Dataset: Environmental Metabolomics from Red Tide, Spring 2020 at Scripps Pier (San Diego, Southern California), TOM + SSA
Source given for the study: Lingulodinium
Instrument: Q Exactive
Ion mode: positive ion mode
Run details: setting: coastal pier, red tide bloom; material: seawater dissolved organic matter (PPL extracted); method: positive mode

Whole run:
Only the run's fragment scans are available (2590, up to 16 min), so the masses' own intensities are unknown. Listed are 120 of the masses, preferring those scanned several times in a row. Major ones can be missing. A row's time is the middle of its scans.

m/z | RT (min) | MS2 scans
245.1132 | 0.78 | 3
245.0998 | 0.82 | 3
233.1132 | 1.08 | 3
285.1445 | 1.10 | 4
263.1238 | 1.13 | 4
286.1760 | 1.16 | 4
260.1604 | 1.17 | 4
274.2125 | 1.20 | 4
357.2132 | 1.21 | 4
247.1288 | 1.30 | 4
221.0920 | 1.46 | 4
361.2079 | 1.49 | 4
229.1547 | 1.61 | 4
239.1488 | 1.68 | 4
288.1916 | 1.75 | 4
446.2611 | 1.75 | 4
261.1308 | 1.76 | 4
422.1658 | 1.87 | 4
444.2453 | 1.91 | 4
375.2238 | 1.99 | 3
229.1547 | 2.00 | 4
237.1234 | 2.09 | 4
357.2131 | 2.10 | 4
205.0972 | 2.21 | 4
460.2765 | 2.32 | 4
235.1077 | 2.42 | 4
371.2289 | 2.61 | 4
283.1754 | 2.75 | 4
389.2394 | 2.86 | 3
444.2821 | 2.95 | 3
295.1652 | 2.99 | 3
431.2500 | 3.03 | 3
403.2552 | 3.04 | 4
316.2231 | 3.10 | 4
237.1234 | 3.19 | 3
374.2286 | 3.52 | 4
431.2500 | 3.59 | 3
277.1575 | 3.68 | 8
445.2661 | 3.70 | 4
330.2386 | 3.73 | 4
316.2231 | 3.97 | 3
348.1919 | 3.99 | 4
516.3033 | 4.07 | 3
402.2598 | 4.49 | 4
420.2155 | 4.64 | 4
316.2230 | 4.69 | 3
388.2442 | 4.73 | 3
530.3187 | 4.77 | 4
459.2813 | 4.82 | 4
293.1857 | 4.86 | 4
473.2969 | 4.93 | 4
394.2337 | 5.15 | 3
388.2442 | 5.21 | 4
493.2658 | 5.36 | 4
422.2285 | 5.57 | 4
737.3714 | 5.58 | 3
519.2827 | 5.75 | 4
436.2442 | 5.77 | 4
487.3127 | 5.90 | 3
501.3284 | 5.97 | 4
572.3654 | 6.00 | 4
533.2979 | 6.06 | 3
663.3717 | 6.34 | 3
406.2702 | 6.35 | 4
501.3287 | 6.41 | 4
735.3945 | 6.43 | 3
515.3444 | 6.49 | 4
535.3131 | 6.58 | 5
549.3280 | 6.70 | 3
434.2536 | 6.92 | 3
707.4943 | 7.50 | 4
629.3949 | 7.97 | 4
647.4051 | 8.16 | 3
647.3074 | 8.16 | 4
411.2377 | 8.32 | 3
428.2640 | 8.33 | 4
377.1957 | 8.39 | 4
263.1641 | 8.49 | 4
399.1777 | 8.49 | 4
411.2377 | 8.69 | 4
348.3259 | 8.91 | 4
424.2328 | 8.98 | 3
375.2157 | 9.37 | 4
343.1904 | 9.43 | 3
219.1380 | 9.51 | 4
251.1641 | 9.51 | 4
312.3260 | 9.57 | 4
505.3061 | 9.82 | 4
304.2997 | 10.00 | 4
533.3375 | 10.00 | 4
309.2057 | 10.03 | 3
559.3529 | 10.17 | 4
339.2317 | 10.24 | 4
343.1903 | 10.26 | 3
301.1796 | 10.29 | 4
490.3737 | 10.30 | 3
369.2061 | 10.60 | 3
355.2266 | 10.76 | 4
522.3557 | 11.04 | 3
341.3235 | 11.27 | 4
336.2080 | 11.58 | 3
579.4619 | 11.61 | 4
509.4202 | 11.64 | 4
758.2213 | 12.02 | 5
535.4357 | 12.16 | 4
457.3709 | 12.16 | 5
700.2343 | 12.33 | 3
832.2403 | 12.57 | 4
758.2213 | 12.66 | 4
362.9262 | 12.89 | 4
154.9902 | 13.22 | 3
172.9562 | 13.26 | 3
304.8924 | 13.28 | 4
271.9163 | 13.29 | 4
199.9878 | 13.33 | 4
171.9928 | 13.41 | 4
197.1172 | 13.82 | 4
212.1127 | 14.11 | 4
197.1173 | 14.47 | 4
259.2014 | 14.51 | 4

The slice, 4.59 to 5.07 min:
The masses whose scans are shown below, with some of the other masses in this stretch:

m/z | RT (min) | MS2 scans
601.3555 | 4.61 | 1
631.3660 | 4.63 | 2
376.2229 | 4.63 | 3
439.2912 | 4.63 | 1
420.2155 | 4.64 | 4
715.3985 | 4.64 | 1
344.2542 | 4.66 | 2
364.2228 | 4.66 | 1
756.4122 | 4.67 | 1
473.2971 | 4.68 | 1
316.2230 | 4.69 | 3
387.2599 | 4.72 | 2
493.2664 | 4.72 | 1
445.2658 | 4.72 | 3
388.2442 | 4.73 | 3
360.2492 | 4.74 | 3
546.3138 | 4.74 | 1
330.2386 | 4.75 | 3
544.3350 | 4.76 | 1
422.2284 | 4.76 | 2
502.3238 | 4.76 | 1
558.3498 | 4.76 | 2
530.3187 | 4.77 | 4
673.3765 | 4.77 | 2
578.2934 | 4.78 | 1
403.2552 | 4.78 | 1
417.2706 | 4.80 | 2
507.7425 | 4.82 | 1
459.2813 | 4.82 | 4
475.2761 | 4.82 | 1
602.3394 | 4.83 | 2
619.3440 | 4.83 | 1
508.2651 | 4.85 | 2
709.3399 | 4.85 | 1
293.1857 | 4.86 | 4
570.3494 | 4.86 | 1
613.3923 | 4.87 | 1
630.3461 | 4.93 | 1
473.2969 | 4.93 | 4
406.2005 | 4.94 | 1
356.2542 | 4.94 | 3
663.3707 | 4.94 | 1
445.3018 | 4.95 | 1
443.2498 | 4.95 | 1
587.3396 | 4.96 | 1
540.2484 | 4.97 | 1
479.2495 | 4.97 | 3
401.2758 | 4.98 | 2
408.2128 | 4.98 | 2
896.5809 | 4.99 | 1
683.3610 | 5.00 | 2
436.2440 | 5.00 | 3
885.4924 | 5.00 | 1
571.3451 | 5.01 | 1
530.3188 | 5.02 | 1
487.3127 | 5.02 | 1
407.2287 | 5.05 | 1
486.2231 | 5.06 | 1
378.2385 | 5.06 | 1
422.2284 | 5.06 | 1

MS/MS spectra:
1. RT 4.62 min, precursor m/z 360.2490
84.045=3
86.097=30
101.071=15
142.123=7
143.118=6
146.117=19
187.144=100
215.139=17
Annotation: C17H34N3O5+; most likely C17H33N3O5 as [M+H]+. No structure assigned. Class: Polypeptides.
Assigned peaks:
  86.097 = C5H12N+
  101.071 = C4H9N2O+
  142.123 = C8H16NO+
  143.118 = C7H15N2O+
  146.117 = C7H16NO2+
  187.144 = C9H19N2O2+ (C8H15NO3 lost)
  215.139 = C10H19N2O3+ (C7H15NO2 lost)

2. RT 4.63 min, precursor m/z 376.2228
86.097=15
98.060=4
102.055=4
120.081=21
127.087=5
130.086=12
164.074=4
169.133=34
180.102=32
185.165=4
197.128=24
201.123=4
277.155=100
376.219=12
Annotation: C20H30N3O4+; most likely C20H29N3O4 as [M+H]+. No structure assigned.
Assigned peaks:
  86.097 = C5H12N+
  102.055 = C4H8NO2+
  127.087 = C6H11N2O+
  130.086 = C6H12NO2+
  169.133 = C9H17N2O+
  180.102 = C10H14NO2+ (C10H16N2O2 lost)
  185.165 = C10H21N2O+ (C10H9NO3 lost)
  197.128 = C10H17N2O2+ (C10H13NO2 lost)
  201.123 = C9H17N2O3+ (C11H13NO lost)
  277.155 = C15H21N2O3+ (C5H9NO lost)
  376.219 = C20H30N3O4+ (precursor)
Ranked candidates for C20H29N3O4 [M+H]+:
  COC(=O)C(Cc1ccccc1)NC(=O)C(NC(=O)C1CCCN1)C(C)C (in silico) 8%
  COC(=O)C(Cc1ccccc1)NC(=O)C1CCCN1C(=O)C(N)C(C)C (in silico) 4%
  none of these 88%

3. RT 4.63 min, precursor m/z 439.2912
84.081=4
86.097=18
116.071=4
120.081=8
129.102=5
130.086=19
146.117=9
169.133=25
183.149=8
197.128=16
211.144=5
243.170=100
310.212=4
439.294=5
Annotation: C22H39N4O5+; most likely C22H38N4O5 as [M+H]+. No structure assigned.
Assigned peaks:
  86.097 = C5H12N+
  130.086 = C6H12NO2+
  146.117 = C7H16NO2+
  169.133 = C9H17N2O+
  183.149 = C10H19N2O+
  197.128 = C10H17N2O2+
  211.144 = C11H19N2O2+
  243.170 = C12H23N2O3+ (C10H16N2O2 lost)
  439.294 = C22H39N4O5+ (precursor)

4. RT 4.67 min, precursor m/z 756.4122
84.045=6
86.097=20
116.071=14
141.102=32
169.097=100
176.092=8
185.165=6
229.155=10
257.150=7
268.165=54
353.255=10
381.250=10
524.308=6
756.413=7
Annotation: Small ions: 169.097 C8H13N2O2+, 141.102 C7H13N2O+, 116.071 C5H10NO2+. Formula: undetermined. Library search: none.

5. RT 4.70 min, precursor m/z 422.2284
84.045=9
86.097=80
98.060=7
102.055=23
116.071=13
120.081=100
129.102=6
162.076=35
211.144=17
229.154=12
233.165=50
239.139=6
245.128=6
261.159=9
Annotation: C21H32N3O6+; most likely C21H31N3O6 as [M+H]+. No structure assigned.
Assigned peaks:
  84.045 = C4H6NO+
  86.097 = C5H12N+
  98.060 = C5H8NO+
  102.055 = C4H8NO2+
  116.071 = C5H10NO2+
  162.076 = C6H12NO4+
  211.144 = C11H19N2O2+
  229.154 = C11H21N2O3+ (C10H11NO3 lost)
  233.165 = C14H21N2O+ (C7H11NO5 lost)
  239.139 = C12H19N2O3+ (C9H13NO3 lost)
  245.128 = C14H17N2O2+ (C7H15NO4 lost)
  261.159 = C15H21N2O2+ (C6H11NO4 lost)

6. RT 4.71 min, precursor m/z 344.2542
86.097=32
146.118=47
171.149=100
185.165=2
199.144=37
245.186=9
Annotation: C17H34N3O4+; most likely C17H33N3O4 as [M+H]+. No structure assigned. Class: Polypeptides.
Assigned peaks:
  86.097 = C5H12N+
  146.118 = C7H16NO2+ (C10H18N2O2 lost)
  171.149 = C9H19N2O+ (C8H15NO3 lost)
  199.144 = C10H19N2O2+ (C7H15NO2 lost)
  245.186 = C12H25N2O3+ (C5H9NO lost)

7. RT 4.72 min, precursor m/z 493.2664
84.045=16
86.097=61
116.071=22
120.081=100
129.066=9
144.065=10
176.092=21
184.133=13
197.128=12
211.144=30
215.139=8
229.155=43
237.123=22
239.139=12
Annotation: C24H37N4O7+; most likely C24H36N4O7 as [M+H]+. No structure assigned.
Assigned peaks:
  84.045 = C4H6NO+
  86.097 = C5H12N+
  116.071 = C5H10NO2+
  129.066 = C5H9N2O2+
  144.065 = C6H10NO3+
  176.092 = C7H14NO4+
  184.133 = C10H18NO2+
  197.128 = C10H17N2O2+
  211.144 = C11H19N2O2+
  215.139 = C10H19N2O3+
  229.155 = C11H21N2O3+
  237.123 = C12H17N2O3+
  239.139 = C12H19N2O3+

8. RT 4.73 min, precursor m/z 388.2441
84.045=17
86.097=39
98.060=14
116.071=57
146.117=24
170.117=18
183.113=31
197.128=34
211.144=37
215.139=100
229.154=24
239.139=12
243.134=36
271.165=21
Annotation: C18H34N3O6+; most likely C18H33N3O6 as [M+H]+. No structure assigned. Class: Polypeptides.
Assigned peaks:
  84.045 = C4H6NO+
  86.097 = C5H12N+
  98.060 = C5H8NO+
  116.071 = C5H10NO2+
  146.117 = C7H16NO2+
  170.117 = C9H16NO2+
  183.113 = C9H15N2O2+
  197.128 = C10H17N2O2+ (C8H17NO4 lost)
  211.144 = C11H19N2O2+ (C7H15NO4 lost)
  215.139 = C10H19N2O3+ (C8H15NO3 lost)
  229.154 = C11H21N2O3+ (C7H13NO3 lost)
  239.139 = C12H19N2O3+ (C6H15NO3 lost)
  243.134 = C11H19N2O4+ (C7H15NO2 lost)
  271.165 = C13H23N2O4+ (C5H11NO2 lost)

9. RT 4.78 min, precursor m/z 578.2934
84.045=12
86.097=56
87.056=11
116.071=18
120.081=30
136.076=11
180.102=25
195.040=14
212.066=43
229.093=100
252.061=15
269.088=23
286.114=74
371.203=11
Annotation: Small ions: 136.076 C8H10NO+, 116.071 C5H10NO2+, 87.056 C3H7N2O+, 86.097 C5H12N+, 84.045 C4H6NO+. Formula: undetermined. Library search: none.

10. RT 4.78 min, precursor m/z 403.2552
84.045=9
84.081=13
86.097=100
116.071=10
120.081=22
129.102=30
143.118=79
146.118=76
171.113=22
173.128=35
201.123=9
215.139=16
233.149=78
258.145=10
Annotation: C18H35N4O6+; most likely C18H34N4O6 as [M+H]+. No structure assigned. Class: Polypeptides.
Assigned peaks:
  84.045 = C4H6NO+
  84.081 = C5H10N+
  86.097 = C5H12N+
  116.071 = C5H10NO2+
  143.118 = C7H15N2O+
  146.118 = C7H16NO2+
  171.113 = C8H15N2O2+
  173.128 = C8H17N2O2+
  201.123 = C9H17N2O3+
  215.139 = C10H19N2O3+ (C8H16N2O3 lost)
  233.149 = C10H21N2O4+ (C8H14N2O2 lost)
  258.145 = C11H20N3O4+ (C7H15NO2 lost)

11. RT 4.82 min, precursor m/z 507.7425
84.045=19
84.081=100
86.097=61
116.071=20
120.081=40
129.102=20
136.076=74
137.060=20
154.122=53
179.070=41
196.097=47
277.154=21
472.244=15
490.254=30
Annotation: Small ions: 154.122 C9H16NO+, 136.076 C8H10NO+, 116.071 C5H10NO2+, 86.097 C5H12N+, 84.081 C5H10N+, 84.045 C4H6NO+. Possible markers: 136.076 (tyrosine immonium), 86.097 (leucine or isoleucine immonium), 84.081 (lysine or pipecolate immonium). Formula: undetermined. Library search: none.

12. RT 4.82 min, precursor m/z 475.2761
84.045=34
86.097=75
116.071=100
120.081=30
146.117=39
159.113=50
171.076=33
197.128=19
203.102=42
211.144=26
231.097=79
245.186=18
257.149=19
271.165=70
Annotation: C21H39N4O8+; most likely C21H38N4O8 as [M+H]+. No structure assigned.
Assigned peaks:
  84.045 = C4H6NO+
  86.097 = C5H12N+
  116.071 = C5H10NO2+
  146.117 = C7H16NO2+
  159.113 = C7H15N2O2+
  171.076 = C7H11N2O3+
  197.128 = C10H17N2O2+
  203.102 = C8H15N2O4+
  211.144 = C11H19N2O2+
  231.097 = C9H15N2O5+
  245.186 = C12H25N2O3+
  257.149 = C12H21N2O4+
  271.165 = C13H23N2O4+

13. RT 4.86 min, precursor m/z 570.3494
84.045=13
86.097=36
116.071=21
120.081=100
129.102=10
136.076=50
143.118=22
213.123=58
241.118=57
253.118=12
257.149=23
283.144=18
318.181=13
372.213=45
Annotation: Formula candidates: C27H48N5O8+, score 0.75. If right, neutral C27H47N5O8, [M+H]+. Assuming C27H48N5O8+: fragment formulas: 372.213 C17H30N3O6+, 318.181 C17H24N3O3+, 283.144 C17H19N2O2+, 257.149 C12H21N2O4+, 253.118 C12H17N2O4+, 241.118 C11H17N2O4+, 213.123 C10H17N2O3+, 143.118 C7H15N2O+, 136.076 C8H10NO+, 116.071 C5H10NO2+, 86.097 C5H12N+, 84.045 C4H6NO+. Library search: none.

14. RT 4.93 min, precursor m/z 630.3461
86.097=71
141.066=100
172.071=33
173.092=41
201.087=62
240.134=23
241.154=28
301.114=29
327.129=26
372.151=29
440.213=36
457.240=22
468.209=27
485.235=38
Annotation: C27H48N7O10+; most likely C27H47N7O10 as [M+H]+. No structure assigned.
Assigned peaks:
  86.097 = C5H12N+
  141.066 = C6H9N2O2+
  172.071 = C6H10N3O3+
  173.092 = C7H13N2O3+
  201.087 = C8H13N2O4+
  240.134 = C11H18N3O3+
  241.154 = C12H21N2O3+
  372.151 = C14H22N5O7+
  440.213 = C19H30N5O7+ (C8H18N2O3 lost)
  457.240 = C19H33N6O7+ (C8H15NO3 lost)
  468.209 = C20H30N5O8+ (C7H18N2O2 lost)
  485.235 = C20H33N6O8+ (C7H15NO2 lost)

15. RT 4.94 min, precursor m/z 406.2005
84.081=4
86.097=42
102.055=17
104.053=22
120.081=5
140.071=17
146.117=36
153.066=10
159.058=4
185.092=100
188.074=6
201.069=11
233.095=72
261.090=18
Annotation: C17H32N3O6S+; most likely C17H31N3O6S as [M+H]+. No structure assigned.
Assigned peaks:
  84.081 = C5H10N+
  86.097 = C5H12N+
  102.055 = C4H8NO2+
  104.053 = C4H10NS+
  140.071 = C7H10NO2+
  146.117 = C7H16NO2+
  153.066 = C7H9N2O2+
  159.058 = C6H11N2OS+
  185.092 = C8H13N2O3+
  188.074 = C8H14NO2S+
  233.095 = C9H17N2O3S+ (C8H15NO3 lost)
  261.090 = C10H17N2O4S+ (C7H15NO2 lost)

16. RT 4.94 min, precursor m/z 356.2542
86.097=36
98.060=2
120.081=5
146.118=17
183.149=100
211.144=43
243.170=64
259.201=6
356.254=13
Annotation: C18H34N3O4+; most likely C18H33N3O4 as [M+H]+. No structure assigned.
Assigned peaks:
  86.097 = C5H12N+
  146.118 = C7H16NO2+
  183.149 = C10H19N2O+ (C8H15NO3 lost)
  211.144 = C11H19N2O2+ (C7H15NO2 lost)
  243.170 = C12H23N2O3+ (C6H11NO lost)
  259.201 = C13H27N2O3+ (C5H7NO lost)
  356.254 = C18H34N3O4+ (precursor)

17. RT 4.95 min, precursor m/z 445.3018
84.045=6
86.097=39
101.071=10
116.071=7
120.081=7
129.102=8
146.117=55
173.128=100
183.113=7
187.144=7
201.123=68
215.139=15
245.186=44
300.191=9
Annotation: C21H41N4O6+; most likely C21H40N4O6 as [M+H]+. No structure assigned. A better scan would help confirm this.
Assigned peaks:
  84.045 = C4H6NO+
  86.097 = C5H12N+
  101.071 = C4H9N2O+
  116.071 = C5H10NO2+
  146.117 = C7H16NO2+
  173.128 = C8H17N2O2+
  183.113 = C9H15N2O2+
  187.144 = C9H19N2O2+
  201.123 = C9H17N2O3+
  215.139 = C10H19N2O3+
  245.186 = C12H25N2O3+

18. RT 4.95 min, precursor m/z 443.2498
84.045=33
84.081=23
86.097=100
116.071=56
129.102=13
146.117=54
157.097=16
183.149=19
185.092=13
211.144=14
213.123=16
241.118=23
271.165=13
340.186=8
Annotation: Small ions: 157.097 C7H13N2O2+, 146.117 C7H16NO2+, 116.071 C5H10NO2+, 86.097 C5H12N+, 84.081 C5H10N+, 84.045 C4H6NO+. Possible markers: 86.097 (leucine or isoleucine immonium), 84.081 (lysine or pipecolate immonium), 84.045 (glutamate or glutamine fragment). Formula candidates: C20H35N4O7+, score 0.31. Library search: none.

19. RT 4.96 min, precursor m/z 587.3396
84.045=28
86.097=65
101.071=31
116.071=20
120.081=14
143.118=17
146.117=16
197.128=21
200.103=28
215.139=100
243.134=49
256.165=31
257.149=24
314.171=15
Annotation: Small ions: 146.117 C7H16NO2+, 143.118 C7H15N2O+, 116.071 C5H10NO2+, 101.071 C4H9N2O+, 86.097 C5H12N+, 84.045 C4H6NO+. Possible markers: 86.097 (leucine or isoleucine immonium), 84.045 (glutamate or glutamine fragment). Formula candidates: C26H47N6O9+, score 0.37. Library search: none.

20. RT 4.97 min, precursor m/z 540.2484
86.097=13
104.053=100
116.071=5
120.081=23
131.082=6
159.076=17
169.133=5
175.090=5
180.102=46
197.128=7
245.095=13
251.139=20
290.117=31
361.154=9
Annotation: Small ions: 159.076 C6H11N2O3+, 131.082 C5H11N2O2+, 116.071 C5H10NO2+, 86.097 C5H12N+. Formula: undetermined. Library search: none.

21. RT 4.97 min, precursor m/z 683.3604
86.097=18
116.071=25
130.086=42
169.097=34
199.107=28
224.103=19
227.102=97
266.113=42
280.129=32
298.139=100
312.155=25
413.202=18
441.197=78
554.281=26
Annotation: Tentative composition C31H51N6O11+. The call may need more than this one scan.
Assigned peaks:
  86.097 = C5H12N+
  116.071 = C5H10NO2+
  130.086 = C6H12NO2+
  169.097 = C8H13N2O2+
  199.107 = C9H15N2O3+
  224.103 = C10H14N3O3+
  227.102 = C10H15N2O4+
  266.113 = C12H16N3O4+
  280.129 = C13H18N3O4+
  298.139 = C13H20N3O5+
  312.155 = C14H22N3O5+
  441.197 = C19H29N4O8+
  554.281 = C25H40N5O9+ (C6H11NO2 lost)

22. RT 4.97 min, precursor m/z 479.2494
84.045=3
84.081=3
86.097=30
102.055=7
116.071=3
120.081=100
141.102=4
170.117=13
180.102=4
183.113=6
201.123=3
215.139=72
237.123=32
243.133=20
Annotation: The ion is C23H35N4O7+.
Assigned peaks:
  86.097 = C5H12N+
  102.055 = C4H8NO2+
  170.117 = C9H16NO2+
  183.113 = C9H15N2O2+
  215.139 = C10H19N2O3+
  237.123 = C12H17N2O3+
  243.133 = C11H19N2O4+

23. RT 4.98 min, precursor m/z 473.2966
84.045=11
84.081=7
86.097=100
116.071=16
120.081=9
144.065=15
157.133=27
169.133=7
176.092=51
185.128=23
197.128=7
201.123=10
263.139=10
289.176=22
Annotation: C22H41N4O7+; most likely C22H40N4O7 as [M+H]+. No structure assigned. A better scan would help confirm this.
Assigned peaks:
  84.045 = C4H6NO+
  84.081 = C5H10N+
  86.097 = C5H12N+
  116.071 = C5H10NO2+
  144.065 = C6H10NO3+
  157.133 = C8H17N2O+
  169.133 = C9H17N2O+
  176.092 = C7H14NO4+
  185.128 = C9H17N2O2+
  197.128 = C10H17N2O2+
  201.123 = C9H17N2O3+
  289.176 = C13H25N2O5+ (C9H16N2O2 lost)

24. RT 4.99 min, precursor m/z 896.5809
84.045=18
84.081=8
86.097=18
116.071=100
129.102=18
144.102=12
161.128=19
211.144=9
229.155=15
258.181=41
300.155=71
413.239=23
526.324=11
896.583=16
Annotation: Small ions: 161.128 C7H17N2O2+, 144.102 C7H14NO2+, 116.071 C5H10NO2+. Formula: undetermined. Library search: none.

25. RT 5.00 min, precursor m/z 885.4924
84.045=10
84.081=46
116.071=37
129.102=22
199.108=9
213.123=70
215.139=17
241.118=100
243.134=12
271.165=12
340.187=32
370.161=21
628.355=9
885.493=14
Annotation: Small ions: 116.071 C5H10NO2+. Formula: undetermined. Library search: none.

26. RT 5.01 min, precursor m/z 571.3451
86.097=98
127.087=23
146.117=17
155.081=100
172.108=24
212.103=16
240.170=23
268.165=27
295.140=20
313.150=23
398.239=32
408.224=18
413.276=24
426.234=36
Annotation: Tentative composition C26H47N6O8+. This ion alone may not settle the call.
Assigned peaks:
  86.097 = C5H12N+
  127.087 = C6H11N2O+
  146.117 = C7H16NO2+
  155.081 = C7H11N2O2+
  172.108 = C7H14N3O2+
  212.103 = C9H14N3O3+
  240.170 = C12H22N3O2+
  268.165 = C13H22N3O3+
  313.150 = C13H21N4O5+
  398.239 = C18H32N5O5+ (C8H15NO3 lost)
  408.224 = C19H30N5O5+ (C7H17NO3 lost)
  413.276 = C20H37N4O5+ (C6H10N2O3 lost)
  426.234 = C19H32N5O6+ (C7H15NO2 lost)

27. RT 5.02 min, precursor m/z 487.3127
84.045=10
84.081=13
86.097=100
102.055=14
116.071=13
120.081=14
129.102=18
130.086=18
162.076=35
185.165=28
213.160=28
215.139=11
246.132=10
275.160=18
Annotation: Tentative composition C23H43N4O7+.
Assigned peaks:
  84.045 = C4H6NO+
  84.081 = C5H10N+
  86.097 = C5H12N+
  102.055 = C4H8NO2+
  116.071 = C5H10NO2+
  130.086 = C6H12NO2+
  162.076 = C6H12NO4+
  185.165 = C10H21N2O+
  213.160 = C11H21N2O2+
  215.139 = C10H19N2O3+
  275.160 = C12H23N2O5+

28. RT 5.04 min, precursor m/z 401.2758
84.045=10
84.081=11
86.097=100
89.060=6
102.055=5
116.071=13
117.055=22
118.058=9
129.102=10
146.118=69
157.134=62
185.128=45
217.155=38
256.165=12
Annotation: C19H37N4O5+; most likely C19H36N4O5 as [M+H]+. No structure assigned.
Assigned peaks:
  84.045 = C4H6NO+
  84.081 = C5H10N+
  86.097 = C5H12N+
  102.055 = C4H8NO2+
  116.071 = C5H10NO2+
  117.055 = C5H9O3+
  146.118 = C7H16NO2+
  157.134 = C8H17N2O+
  185.128 = C9H17N2O2+
  217.155 = C10H21N2O3+ (C9H16N2O2 lost)
  256.165 = C12H22N3O3+ (C7H15NO2 lost)

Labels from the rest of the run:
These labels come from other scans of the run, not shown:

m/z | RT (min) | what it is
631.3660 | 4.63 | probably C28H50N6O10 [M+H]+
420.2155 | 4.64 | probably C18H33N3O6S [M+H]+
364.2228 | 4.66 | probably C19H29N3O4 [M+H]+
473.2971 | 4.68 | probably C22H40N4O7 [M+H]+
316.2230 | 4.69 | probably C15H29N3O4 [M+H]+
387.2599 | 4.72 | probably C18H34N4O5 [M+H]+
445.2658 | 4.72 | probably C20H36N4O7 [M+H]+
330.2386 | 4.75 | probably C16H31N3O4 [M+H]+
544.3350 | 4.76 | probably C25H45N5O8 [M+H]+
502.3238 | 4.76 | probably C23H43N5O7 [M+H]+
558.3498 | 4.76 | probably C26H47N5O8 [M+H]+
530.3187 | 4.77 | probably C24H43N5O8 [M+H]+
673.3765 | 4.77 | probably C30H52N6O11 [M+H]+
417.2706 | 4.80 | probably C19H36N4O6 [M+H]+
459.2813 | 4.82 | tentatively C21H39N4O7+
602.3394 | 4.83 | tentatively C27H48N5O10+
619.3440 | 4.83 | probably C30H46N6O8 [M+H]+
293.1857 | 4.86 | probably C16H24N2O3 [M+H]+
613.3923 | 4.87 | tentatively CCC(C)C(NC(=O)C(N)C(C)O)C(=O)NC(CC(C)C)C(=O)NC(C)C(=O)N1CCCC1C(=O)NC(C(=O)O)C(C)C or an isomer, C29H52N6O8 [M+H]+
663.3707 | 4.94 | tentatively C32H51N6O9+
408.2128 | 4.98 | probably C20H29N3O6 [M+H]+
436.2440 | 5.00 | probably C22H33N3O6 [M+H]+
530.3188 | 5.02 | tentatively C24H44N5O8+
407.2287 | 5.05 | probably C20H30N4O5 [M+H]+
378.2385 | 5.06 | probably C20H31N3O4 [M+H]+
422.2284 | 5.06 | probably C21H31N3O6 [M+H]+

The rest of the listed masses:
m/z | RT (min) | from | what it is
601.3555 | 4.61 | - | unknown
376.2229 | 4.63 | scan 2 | probably C20H29N3O4 [M+H]+
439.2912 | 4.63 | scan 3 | probably C22H38N4O5 [M+H]+
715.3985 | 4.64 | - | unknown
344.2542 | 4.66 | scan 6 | probably C17H33N3O4 [M+H]+
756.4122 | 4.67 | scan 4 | unknown
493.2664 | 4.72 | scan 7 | probably C24H36N4O7 [M+H]+
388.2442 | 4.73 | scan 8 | probably C18H33N3O6 [M+H]+
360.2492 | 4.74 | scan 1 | probably C17H33N3O5 [M+H]+
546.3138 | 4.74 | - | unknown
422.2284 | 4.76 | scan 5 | probably C21H31N3O6 [M+H]+
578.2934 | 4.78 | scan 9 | unknown
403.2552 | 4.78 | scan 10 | probably C18H34N4O6 [M+H]+
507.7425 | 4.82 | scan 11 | unknown
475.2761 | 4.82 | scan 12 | probably C21H38N4O8 [M+H]+
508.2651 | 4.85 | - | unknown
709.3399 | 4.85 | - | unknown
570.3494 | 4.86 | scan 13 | unknown
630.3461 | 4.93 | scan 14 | probably C27H47N7O10 [M+H]+
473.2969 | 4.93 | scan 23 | probably C22H40N4O7 [M+H]+
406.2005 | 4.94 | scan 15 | probably C17H31N3O6S [M+H]+
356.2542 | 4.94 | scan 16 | probably C18H33N3O4 [M+H]+
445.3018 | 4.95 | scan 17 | probably C21H40N4O6 [M+H]+
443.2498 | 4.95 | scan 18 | unknown
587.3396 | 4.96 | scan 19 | unknown
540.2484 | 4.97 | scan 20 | unknown
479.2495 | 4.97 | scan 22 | C23H35N4O7+
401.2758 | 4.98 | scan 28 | probably C19H36N4O5 [M+H]+
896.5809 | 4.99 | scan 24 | unknown
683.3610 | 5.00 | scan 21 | tentatively C31H51N6O11+
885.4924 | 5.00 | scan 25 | unknown
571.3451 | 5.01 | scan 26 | tentatively C26H47N6O8+
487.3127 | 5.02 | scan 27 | tentatively C23H43N4O7+
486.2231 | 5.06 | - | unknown